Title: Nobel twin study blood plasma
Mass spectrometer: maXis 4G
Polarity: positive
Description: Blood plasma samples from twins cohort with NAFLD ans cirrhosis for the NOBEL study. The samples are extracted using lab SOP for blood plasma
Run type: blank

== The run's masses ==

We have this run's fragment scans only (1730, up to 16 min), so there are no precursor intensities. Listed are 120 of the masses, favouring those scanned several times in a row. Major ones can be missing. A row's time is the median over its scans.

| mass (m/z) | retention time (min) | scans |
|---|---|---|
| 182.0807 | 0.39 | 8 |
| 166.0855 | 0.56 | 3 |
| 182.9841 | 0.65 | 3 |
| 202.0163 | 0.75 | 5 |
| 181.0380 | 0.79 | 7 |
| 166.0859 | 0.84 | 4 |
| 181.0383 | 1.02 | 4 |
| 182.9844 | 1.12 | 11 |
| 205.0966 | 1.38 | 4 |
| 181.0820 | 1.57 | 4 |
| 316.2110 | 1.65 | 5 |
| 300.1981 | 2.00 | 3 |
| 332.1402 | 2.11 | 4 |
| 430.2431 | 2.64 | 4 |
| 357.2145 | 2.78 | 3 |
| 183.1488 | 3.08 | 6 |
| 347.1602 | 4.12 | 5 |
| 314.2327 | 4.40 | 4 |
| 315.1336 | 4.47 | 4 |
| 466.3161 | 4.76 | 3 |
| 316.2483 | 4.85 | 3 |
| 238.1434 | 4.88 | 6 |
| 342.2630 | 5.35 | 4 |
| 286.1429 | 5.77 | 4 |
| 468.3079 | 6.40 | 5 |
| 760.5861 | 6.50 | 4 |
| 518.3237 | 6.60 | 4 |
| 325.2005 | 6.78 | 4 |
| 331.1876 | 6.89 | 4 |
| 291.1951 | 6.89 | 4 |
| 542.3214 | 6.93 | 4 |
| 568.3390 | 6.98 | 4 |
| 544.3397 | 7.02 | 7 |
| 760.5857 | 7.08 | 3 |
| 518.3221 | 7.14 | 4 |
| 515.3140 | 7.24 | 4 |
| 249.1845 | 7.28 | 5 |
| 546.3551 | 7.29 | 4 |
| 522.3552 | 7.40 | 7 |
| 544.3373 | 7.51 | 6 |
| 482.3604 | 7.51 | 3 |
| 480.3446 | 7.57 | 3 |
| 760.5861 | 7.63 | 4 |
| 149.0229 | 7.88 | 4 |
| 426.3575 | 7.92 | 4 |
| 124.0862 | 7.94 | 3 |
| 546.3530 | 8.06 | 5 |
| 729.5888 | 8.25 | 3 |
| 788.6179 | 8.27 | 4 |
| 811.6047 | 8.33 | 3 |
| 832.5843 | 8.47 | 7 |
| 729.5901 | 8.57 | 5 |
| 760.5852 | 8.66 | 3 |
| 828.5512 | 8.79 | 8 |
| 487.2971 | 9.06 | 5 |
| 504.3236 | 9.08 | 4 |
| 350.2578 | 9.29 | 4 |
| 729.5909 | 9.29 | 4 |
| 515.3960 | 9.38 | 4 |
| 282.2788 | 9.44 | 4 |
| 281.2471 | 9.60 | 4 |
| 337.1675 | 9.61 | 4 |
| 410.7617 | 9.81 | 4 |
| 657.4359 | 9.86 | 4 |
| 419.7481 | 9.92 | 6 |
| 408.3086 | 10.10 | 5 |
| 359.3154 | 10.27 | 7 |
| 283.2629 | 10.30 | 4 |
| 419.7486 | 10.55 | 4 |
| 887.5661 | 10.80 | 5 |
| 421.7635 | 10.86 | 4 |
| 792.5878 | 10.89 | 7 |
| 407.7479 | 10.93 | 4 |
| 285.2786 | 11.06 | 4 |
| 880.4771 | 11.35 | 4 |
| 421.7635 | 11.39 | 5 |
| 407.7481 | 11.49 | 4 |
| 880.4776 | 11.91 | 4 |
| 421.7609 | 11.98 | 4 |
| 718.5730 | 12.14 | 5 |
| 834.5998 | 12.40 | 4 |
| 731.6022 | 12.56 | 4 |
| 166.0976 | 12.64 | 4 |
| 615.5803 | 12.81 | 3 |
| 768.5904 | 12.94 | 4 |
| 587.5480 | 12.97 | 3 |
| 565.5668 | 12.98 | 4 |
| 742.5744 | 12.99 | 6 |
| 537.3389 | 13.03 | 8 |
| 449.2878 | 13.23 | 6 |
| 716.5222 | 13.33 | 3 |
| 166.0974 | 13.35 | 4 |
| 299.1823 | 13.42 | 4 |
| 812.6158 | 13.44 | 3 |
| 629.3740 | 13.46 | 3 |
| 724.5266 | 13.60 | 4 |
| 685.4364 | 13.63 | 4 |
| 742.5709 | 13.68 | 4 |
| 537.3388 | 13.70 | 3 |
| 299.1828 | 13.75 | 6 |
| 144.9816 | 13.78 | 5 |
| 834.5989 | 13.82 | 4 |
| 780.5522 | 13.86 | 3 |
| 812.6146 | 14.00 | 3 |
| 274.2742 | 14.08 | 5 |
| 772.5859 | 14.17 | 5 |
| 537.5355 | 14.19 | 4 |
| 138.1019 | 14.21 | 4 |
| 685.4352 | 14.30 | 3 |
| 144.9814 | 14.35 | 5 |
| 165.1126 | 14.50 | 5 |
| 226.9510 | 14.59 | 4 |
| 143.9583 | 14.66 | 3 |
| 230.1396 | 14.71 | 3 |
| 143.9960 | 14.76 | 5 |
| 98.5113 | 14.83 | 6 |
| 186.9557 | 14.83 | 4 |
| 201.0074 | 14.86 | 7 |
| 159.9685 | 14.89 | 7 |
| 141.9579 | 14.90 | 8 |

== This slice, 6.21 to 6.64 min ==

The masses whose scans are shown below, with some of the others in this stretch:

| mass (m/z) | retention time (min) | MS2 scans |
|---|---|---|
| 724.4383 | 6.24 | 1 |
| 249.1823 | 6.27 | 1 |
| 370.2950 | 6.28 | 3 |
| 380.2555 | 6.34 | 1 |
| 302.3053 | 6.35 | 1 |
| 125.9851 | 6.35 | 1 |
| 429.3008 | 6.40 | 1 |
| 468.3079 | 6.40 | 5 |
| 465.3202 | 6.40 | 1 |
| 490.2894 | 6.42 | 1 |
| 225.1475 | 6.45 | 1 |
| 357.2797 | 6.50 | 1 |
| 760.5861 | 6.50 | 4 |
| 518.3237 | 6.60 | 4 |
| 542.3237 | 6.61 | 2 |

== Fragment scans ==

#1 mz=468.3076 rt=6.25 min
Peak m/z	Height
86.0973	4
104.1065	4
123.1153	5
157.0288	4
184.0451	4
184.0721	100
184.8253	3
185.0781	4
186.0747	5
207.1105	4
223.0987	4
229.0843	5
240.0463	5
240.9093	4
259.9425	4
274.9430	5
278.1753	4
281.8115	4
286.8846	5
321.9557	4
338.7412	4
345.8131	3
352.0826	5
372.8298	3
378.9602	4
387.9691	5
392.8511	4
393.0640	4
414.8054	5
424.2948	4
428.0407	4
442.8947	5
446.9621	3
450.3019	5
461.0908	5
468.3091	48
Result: [M+H]+ of LPC 14:0, C22H46NO7P (rule-based lipid annotation). The spectrum gives chain length, not branching or attachment site.
Annotated peaks:
468.3091 = precursor
184.0721 = C5H15NO4P+
123.1153 = C9H15+
104.1065 = C5H14NO+

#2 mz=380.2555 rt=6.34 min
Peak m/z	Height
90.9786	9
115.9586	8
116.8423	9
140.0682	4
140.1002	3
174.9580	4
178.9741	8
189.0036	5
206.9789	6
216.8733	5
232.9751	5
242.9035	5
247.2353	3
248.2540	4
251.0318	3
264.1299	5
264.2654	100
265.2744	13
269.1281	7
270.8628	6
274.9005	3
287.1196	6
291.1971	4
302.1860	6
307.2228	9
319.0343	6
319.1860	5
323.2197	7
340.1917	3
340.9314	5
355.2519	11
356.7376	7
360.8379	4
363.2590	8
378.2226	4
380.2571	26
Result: Ion formula C18H39NO5P+; adduct and structure open.

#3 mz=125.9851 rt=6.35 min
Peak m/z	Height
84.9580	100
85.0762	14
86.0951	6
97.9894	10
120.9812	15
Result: Unknown.

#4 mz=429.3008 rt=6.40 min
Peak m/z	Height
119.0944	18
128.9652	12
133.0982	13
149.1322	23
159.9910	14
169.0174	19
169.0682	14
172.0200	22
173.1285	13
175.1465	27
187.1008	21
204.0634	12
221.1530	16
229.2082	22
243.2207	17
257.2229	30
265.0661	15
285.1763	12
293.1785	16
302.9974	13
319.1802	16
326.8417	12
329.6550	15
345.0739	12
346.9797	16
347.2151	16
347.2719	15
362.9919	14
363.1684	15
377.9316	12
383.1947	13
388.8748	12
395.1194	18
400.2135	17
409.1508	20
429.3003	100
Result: Ion formula probably C27H41O4+. This scan alone may not settle the call. Some main peaks are unassigned, so the spectrum may be mixed.

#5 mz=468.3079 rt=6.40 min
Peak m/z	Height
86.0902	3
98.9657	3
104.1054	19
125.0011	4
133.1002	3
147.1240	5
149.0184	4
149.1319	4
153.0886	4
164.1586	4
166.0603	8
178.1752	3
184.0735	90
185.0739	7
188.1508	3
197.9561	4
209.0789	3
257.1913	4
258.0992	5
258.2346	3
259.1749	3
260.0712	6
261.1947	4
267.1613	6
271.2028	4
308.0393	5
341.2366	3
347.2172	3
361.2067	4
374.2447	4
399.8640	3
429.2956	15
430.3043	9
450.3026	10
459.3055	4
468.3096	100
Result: lysophosphatidylcholine; LPC 14:0; C22H46NO7P; [M+H]+.
Annotated peaks:
468.3096 = precursor
429.2956 = C20H46O7P+ (loss of C2HN)
374.2447 = C19H37NO4P+
271.2028 = C19H27O+
184.0735 = C5H15NO4P+
149.1319 = C11H17+
104.1054 = C5H14NO+

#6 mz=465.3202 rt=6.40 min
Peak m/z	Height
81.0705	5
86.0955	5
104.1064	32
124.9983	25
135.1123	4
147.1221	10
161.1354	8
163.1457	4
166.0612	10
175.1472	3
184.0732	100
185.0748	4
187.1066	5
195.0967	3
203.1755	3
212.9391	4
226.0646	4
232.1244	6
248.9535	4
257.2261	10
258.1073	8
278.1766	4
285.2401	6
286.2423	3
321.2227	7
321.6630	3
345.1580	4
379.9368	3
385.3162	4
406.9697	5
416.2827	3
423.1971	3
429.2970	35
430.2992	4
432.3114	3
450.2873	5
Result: Neutral losses: 2 H2O to 429.2970. By mass alone: 104.1064 C5H14NO+, 86.0955 C5H12N+.

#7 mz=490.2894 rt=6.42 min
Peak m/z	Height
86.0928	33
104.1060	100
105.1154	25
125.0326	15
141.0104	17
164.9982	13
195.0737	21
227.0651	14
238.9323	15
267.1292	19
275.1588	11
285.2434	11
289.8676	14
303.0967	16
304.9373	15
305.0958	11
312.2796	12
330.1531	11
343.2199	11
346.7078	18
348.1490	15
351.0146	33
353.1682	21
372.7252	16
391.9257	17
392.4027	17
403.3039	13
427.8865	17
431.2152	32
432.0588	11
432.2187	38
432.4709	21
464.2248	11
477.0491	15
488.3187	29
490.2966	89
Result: Appears at about the same time as scan 1, and the two masses fit one molecule, C22H46NO7P, as [M+H]+ there and [M+Na]+ here. Without that clue: Neutral losses: C3H9N to 431.2152. By mass alone: 104.1060 C5H14NO+.

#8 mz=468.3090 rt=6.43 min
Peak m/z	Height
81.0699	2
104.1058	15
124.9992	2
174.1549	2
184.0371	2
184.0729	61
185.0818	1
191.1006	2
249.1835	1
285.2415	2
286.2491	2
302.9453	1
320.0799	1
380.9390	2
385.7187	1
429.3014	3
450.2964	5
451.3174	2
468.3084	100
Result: [M+H]+ of LPC 14:0, C22H46NO7P (rule-based lipid annotation).
Annotated peaks:
468.3084 = precursor
450.2964 = C22H45NO6P+ (loss of H2O)
184.0729 = C5H15NO4P+
104.1058 = C5H14NO+

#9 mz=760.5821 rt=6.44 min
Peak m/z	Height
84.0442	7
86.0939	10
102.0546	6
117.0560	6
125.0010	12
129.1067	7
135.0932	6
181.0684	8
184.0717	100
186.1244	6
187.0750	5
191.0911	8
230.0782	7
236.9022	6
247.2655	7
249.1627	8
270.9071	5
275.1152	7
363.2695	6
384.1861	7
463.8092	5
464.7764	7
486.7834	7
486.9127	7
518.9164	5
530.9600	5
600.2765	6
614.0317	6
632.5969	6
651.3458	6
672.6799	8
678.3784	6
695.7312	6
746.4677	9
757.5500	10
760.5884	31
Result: Level 3: PC 34:1 | C42H82NO8P | [M+H]+.
Annotated peaks:
760.5884 = precursor
632.5969 = C41H78NO3+
249.1627 = C19H21+
230.0782 = C6H17NO6P+
191.0911 = C8H15O5+
187.0750 = C12H11O2+
184.0717 = C5H15NO4P+
102.0546 = C4H8NO2+
84.0442 = C4H6NO+

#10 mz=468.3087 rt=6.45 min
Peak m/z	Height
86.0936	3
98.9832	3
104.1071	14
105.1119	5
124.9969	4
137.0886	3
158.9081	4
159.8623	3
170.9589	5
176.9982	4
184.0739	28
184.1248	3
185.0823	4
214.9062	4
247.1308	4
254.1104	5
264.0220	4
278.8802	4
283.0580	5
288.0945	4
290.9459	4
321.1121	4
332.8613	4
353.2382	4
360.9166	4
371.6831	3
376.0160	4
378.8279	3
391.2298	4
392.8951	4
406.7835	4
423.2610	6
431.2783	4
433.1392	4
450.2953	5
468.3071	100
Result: [M+H]+ of LPC 14:0, C22H46NO7P (rule-based lipid annotation).
Annotated peaks:
468.3071 = precursor
450.2953 = C22H45NO6P+ (loss of H2O)
247.1308 = C15H19O3+
185.0823 = C12H11NO+•
104.1071 = C5H14NO+
98.9832 = H4O4P+

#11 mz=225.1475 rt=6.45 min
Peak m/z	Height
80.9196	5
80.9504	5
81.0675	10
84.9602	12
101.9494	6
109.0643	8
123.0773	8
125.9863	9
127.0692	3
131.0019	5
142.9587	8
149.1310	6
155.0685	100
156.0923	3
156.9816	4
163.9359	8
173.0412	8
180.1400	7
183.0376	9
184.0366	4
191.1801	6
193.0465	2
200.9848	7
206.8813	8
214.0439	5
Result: Ion formula probably C13H21O3+.
Annotated peaks:
155.0685 = C8H11O3+ (loss of C5H10)
149.1310 = C11H17+ (loss of C2H4O3)
109.0643 = C7H9O+
Ranked candidates for C13H20O3 [M+H]+:
13% Isoamyl 4-(2-furan)butyrate, CC(C)CCOC(=O)CCCc1ccco1
87% not listed

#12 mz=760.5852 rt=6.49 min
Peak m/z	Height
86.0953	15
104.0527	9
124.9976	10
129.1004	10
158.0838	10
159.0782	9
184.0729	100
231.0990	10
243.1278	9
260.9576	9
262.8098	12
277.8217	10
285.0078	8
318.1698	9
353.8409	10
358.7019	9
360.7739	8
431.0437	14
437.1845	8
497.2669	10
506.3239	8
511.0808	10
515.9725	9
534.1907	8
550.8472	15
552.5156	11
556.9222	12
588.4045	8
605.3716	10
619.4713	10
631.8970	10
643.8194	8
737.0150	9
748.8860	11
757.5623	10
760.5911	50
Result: phosphatidylcholine; PC 34:1; C42H82NO8P; [M+H]+. Only the total of carbons and double bonds is known.
Annotated peaks:
506.3239 = C25H49NO7P+
318.1698 = C18H24NO4+
184.0729 = C5H15NO4P+
86.0953 = C5H12N+

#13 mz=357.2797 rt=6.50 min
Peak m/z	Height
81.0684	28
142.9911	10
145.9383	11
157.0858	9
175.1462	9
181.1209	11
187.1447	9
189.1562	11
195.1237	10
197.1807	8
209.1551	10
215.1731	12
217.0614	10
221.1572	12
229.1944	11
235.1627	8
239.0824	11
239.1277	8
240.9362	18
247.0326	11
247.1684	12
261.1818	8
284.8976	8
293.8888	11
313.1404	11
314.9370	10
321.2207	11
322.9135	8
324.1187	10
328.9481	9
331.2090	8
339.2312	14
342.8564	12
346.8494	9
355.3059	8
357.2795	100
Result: Ion formula C24H37O2+; adduct and structure open. This scan alone may not settle the call. Some main peaks are unassigned, so the spectrum may be mixed.

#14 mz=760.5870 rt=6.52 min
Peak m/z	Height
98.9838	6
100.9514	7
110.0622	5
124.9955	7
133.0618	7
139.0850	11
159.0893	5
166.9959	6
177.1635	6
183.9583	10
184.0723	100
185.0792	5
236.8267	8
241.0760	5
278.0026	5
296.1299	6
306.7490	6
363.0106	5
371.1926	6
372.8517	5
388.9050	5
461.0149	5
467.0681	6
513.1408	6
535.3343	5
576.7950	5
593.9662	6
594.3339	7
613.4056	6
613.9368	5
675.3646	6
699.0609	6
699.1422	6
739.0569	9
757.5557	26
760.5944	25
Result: Fragments are those of a phosphatidylcholine. Mass fits PC 34:1, C42H82NO8P, as [M+H]+.
Annotated peaks:
535.3343 = C27H52O8P+
185.0792 = C9H13O4+
184.0723 = C5H15NO4P+
177.1635 = C13H21+
98.9838 = H4O4P+

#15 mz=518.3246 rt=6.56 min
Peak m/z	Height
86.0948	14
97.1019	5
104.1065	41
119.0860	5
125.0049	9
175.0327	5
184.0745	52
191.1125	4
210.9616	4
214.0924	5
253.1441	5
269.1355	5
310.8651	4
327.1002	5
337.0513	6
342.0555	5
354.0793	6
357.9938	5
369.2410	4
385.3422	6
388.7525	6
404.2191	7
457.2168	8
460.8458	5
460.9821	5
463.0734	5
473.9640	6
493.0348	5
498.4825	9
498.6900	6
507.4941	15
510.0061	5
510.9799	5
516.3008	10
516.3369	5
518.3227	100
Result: A weak lead: LPC 18:3, C26H48NO7P, [M+H]+.

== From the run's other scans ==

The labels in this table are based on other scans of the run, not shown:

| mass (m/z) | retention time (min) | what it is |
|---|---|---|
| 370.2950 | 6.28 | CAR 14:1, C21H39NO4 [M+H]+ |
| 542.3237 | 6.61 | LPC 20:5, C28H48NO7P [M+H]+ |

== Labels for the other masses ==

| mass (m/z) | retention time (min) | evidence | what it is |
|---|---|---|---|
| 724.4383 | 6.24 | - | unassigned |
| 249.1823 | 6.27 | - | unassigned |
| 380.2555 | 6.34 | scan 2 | probably C18H39NO5P+ |
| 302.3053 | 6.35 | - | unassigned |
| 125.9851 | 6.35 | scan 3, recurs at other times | unassigned (perhaps background, or a peak's tail) |
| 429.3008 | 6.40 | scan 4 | tentatively C27H41O4+ (the spectrum may be mixed) |
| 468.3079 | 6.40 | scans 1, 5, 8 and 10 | LPC 14:0, C22H46NO7P [M+H]+ |
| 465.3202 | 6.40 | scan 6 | unassigned |
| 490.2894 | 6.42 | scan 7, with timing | probably [M+Na]+ of the molecule that gives 468.3079 (LPC 14:0) |
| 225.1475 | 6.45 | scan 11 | tentatively C13H21O3+ |
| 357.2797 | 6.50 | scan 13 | probably C24H37O2+ (the spectrum may be mixed) |
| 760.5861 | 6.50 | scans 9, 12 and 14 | PC 34:1, C42H82NO8P [M+H]+ |
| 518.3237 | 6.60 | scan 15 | tentatively LPC 18:3, C26H48NO7P [M+H]+ |

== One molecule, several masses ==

- At 6.40 min, 2 masses probably come from one molecule, LPC 14:0 (C22H46NO7P): 468.3079 [M+H]+ and 490.2894 [M+Na]+.